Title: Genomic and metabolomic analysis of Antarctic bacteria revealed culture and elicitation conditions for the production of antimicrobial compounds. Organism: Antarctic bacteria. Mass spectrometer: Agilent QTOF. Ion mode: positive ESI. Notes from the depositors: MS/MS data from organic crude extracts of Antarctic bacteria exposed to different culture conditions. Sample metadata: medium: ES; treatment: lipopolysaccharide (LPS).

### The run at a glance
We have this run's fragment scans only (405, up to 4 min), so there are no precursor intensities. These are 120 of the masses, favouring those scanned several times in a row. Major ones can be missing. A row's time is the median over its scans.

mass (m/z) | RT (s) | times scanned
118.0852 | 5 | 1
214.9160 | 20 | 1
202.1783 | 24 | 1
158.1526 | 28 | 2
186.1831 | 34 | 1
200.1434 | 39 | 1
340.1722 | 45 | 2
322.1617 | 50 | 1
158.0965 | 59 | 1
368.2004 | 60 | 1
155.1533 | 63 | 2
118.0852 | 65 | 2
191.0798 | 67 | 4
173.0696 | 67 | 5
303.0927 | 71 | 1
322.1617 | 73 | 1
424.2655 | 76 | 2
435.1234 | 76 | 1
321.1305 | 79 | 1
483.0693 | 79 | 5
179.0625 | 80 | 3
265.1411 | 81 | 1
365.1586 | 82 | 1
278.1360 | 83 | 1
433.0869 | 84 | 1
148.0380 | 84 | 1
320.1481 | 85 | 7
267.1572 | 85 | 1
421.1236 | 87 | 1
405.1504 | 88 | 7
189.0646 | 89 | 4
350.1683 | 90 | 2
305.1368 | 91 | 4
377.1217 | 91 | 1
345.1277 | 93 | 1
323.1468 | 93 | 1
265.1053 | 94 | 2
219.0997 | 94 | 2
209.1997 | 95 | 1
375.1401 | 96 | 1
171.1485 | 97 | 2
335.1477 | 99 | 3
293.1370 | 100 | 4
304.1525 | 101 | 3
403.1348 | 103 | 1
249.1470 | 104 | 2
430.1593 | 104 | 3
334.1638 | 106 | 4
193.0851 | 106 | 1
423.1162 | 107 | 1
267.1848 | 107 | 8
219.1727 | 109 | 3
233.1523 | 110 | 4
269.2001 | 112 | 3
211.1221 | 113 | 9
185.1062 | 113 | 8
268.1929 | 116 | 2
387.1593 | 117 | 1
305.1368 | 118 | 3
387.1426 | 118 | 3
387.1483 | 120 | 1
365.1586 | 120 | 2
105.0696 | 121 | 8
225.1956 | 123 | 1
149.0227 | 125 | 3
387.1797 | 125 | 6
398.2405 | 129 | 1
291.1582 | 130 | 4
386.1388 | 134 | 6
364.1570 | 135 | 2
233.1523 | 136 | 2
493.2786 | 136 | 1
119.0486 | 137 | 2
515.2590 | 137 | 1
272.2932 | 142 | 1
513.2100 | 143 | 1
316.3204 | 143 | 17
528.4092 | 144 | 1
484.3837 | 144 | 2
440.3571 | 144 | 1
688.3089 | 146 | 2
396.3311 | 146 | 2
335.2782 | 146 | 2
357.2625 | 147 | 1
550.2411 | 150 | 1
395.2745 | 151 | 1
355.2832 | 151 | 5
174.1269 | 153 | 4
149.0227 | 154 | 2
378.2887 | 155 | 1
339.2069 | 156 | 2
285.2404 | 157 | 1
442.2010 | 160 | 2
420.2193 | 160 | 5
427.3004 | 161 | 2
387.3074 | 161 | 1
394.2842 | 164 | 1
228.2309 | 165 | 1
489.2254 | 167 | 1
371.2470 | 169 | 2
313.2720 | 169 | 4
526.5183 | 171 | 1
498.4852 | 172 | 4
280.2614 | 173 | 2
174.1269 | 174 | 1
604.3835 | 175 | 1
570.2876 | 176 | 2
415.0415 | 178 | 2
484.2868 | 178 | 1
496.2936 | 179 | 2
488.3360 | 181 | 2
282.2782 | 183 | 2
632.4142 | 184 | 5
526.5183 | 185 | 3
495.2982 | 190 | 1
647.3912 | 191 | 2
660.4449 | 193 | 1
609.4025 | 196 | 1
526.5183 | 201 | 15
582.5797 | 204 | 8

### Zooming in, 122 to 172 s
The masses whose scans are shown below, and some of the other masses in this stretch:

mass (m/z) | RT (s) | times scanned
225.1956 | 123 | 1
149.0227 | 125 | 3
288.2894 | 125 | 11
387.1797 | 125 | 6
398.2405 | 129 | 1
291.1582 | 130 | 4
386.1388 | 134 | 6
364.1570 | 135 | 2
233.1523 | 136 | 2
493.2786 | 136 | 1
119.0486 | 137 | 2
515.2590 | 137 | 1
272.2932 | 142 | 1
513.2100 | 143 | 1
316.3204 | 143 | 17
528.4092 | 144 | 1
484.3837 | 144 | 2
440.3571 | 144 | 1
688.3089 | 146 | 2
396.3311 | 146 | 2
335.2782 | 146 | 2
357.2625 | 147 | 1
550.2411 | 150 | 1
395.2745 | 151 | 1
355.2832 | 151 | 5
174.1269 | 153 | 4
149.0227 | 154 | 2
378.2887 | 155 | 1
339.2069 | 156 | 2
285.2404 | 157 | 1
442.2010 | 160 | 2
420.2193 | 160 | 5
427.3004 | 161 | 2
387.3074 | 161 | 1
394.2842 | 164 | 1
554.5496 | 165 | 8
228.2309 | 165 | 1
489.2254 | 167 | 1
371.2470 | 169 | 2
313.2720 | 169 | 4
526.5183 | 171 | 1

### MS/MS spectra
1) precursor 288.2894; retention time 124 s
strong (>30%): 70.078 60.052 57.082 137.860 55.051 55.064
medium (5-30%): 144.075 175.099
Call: Ion formula C17H38NO2+; adduct and structure open. This scan alone may not settle the call. Much of the strong signal is not assigned to this ion.

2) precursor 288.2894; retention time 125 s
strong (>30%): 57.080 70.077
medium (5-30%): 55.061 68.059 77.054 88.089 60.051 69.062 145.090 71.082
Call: Best ion formula, uncertain: C17H38NO2+. This scan alone may not settle the call. Much of the strong signal is not assigned to this ion.

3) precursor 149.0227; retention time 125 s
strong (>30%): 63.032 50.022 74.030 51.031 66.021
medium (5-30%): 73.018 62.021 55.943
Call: Best ion formula, uncertain: C8H5O3+. Much of the strong signal is not assigned to this ion.

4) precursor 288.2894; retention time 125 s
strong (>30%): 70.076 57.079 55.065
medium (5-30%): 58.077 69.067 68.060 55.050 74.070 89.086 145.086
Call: Best ion formula, uncertain: C17H38NO2+. This scan alone may not settle the call. Much of the strong signal is not assigned to this ion.

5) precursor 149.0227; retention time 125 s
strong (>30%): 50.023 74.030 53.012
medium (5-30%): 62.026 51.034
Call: Best ion formula, uncertain: C8H5O3+. Much of the strong signal is not assigned to this ion.

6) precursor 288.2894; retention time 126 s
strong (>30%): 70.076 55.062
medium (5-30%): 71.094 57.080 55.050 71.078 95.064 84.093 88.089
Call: Best ion formula, uncertain: C17H38NO2+. This scan alone may not settle the call. Much of the strong signal is not assigned to this ion.

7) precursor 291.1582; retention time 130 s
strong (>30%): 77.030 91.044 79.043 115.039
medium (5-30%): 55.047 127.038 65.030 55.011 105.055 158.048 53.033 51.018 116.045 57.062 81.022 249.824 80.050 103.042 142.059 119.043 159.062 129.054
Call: Best ion formula, uncertain: C17H23O4+. This scan alone may not settle the call. Much of the strong signal is not assigned to this ion.

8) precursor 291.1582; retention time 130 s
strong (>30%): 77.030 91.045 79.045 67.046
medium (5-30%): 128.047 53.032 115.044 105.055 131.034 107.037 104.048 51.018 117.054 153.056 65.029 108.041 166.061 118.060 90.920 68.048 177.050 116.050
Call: Best ion formula, uncertain: C17H23O4+. This scan alone may not settle the call. Much of the strong signal is not assigned to this ion.

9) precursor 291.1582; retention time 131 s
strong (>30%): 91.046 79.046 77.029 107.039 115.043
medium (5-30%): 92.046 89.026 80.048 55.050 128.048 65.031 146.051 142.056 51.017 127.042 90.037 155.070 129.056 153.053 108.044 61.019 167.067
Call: Best ion formula, uncertain: C17H23O4+. This scan alone may not settle the call. Much of the strong signal is not assigned to this ion.

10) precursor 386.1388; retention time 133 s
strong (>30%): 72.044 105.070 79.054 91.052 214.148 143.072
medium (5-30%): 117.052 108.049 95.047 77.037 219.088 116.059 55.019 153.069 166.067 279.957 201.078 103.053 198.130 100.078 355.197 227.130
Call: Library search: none. No confident formula. Low-mass fragments fit 105.070 C8H9+, 72.044 C3H6NO+, 55.019 C3H3O+.

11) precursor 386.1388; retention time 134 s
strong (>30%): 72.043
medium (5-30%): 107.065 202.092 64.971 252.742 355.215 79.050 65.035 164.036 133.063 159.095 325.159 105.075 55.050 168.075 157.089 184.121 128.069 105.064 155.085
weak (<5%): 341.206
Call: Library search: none. No confident formula. Low-mass fragments fit 105.064 C3H9N2O2+, 72.043 C3H6NO+.

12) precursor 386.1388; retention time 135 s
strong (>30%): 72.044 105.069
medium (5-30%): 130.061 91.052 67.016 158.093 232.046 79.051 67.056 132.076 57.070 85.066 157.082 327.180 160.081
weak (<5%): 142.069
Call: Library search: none. No confident formula. Low-mass fragments fit 85.066 C5H9O+, 72.044 C3H6NO+, 67.056 C5H7+, 57.070 C4H9+.

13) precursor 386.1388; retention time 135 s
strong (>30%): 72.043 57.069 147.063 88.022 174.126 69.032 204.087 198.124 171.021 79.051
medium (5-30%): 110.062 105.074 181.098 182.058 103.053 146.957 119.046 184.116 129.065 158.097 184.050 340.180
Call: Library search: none. No confident formula. Low-mass fragments fit 72.043 C3H6NO+, 57.069 C4H9+.

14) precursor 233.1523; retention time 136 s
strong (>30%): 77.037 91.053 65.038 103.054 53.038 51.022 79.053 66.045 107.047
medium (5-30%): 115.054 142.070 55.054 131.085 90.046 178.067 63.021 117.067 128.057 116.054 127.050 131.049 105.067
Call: Likely formula C15H20O2 ([M+H]+, ion C15H21O2+).
Annotated peaks: 51.022 C4H3+ (loss of C11H18O2); 53.038 C4H5+ (loss of C11H16O2); 55.054 C4H7+ (loss of C11H14O2); 65.038 C5H5+ (loss of C10H16O2); 77.037 C6H5+ (loss of C9H16O2); 79.053 C6H7+ (loss of C9H14O2); 91.053 C7H7+ (loss of C8H14O2); 103.054 C8H7+ (loss of C7H14O2); 107.047 C7H7O+ (loss of C8H14O); 115.054 C9H7+ (loss of C6H14O2); 131.049 C9H7O+ (loss of C6H14O); 131.085 C10H11+ (loss of C5H10O2)

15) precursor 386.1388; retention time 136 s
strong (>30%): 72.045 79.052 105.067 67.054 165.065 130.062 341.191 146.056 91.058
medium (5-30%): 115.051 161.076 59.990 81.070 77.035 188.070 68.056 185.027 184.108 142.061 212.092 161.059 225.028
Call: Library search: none. No confident formula. Low-mass fragments fit 81.070 C6H9+, 72.045 C3H6NO+.

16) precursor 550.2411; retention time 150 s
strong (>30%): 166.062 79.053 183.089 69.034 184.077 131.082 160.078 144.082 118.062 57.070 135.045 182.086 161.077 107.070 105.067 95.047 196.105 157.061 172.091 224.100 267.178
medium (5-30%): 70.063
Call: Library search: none. No confident formula. Low-mass fragments fit 107.070 C4H11O3+, 57.070 C4H9+.

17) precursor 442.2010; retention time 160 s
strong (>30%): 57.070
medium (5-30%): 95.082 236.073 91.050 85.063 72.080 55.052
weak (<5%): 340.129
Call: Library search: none. No confident formula. Low-mass fragments fit 72.080 C4H10N+, 57.070 C4H9+.

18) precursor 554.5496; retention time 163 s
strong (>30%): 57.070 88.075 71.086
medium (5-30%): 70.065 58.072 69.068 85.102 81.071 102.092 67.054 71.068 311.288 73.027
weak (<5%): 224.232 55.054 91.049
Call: Best ion formula, uncertain: C35H72NO3+.
Annotated peaks: 55.054 C4H7+; 57.070 C4H9+; 67.054 C5H7+; 71.086 C5H11+; 73.027 C3H5O2+; 81.071 C6H9+; 85.102 C6H13+

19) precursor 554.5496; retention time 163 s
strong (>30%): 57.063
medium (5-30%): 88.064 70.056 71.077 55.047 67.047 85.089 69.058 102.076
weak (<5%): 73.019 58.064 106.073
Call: Best ion formula, uncertain: C35H72NO3+. This scan alone may not settle the call. Much of the strong signal is not assigned to this ion.

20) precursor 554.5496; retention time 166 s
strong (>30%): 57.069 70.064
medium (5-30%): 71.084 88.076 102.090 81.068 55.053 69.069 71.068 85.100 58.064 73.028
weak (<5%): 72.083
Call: Best ion formula, uncertain: C35H72NO3+.
Annotated peaks: 55.053 C4H7+; 57.069 C4H9+; 69.069 C5H9+; 71.084 C5H11+; 73.028 C3H5O2+; 85.100 C6H13+

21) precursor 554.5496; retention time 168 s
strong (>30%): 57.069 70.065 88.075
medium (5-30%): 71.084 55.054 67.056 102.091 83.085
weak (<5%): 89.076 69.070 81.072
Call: Best ion formula, uncertain: C35H72NO3+.
Annotated peaks: 55.054 C4H7+; 57.069 C4H9+; 69.070 C5H9+; 71.084 C5H11+; 83.085 C6H11+

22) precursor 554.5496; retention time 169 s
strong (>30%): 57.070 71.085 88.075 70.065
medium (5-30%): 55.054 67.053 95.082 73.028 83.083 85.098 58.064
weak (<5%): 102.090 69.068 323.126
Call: Best ion formula, uncertain: C35H72NO3+.
Annotated peaks: 55.054 C4H7+; 57.070 C4H9+; 67.053 C5H7+; 69.068 C5H9+; 71.085 C5H11+; 73.028 C3H5O2+

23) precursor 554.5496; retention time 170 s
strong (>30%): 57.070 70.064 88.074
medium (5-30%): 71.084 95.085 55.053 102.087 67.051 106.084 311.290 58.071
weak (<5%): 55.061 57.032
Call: Best ion formula, uncertain: C35H72NO3+.
Annotated peaks: 55.053 C4H7+; 57.070 C4H9+; 71.084 C5H11+; 95.085 C7H11+

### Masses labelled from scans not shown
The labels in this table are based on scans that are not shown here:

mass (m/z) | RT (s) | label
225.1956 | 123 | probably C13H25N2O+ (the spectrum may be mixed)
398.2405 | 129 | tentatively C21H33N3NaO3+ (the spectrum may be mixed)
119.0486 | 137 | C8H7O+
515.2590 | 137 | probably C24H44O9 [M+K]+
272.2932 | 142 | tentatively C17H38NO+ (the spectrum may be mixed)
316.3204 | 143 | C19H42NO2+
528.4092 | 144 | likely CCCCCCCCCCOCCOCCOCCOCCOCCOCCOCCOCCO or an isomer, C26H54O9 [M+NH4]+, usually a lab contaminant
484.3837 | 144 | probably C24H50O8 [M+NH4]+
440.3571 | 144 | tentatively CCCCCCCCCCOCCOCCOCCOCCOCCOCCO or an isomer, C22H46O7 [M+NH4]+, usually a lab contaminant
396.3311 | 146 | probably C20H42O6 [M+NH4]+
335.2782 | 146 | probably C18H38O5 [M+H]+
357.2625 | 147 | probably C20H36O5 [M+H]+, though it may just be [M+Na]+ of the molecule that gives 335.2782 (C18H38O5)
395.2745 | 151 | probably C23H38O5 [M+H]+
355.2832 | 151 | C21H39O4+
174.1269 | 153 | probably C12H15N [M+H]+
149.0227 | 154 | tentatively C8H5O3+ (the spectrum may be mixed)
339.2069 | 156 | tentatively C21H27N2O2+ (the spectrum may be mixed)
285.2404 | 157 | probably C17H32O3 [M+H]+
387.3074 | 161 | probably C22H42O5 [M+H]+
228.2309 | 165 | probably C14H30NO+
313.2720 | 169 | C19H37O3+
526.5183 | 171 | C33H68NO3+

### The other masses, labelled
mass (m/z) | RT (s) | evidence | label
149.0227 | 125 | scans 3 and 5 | tentatively C8H5O3+ (the spectrum may be mixed)
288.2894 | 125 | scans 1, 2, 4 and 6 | probably C17H38NO2+ (the spectrum may be mixed)
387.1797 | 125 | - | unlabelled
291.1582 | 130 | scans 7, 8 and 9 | tentatively C17H23O4+ (the spectrum may be mixed)
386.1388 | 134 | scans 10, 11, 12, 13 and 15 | unlabelled
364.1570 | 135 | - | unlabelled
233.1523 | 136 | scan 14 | probably C15H20O2 [M+H]+
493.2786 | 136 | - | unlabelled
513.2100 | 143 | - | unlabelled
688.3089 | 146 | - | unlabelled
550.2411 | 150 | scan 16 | unlabelled
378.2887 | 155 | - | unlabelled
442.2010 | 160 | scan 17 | unlabelled
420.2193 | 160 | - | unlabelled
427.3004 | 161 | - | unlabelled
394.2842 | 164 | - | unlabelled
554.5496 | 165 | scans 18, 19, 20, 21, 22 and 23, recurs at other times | tentatively C35H72NO3+ (perhaps background, or a peak's tail)
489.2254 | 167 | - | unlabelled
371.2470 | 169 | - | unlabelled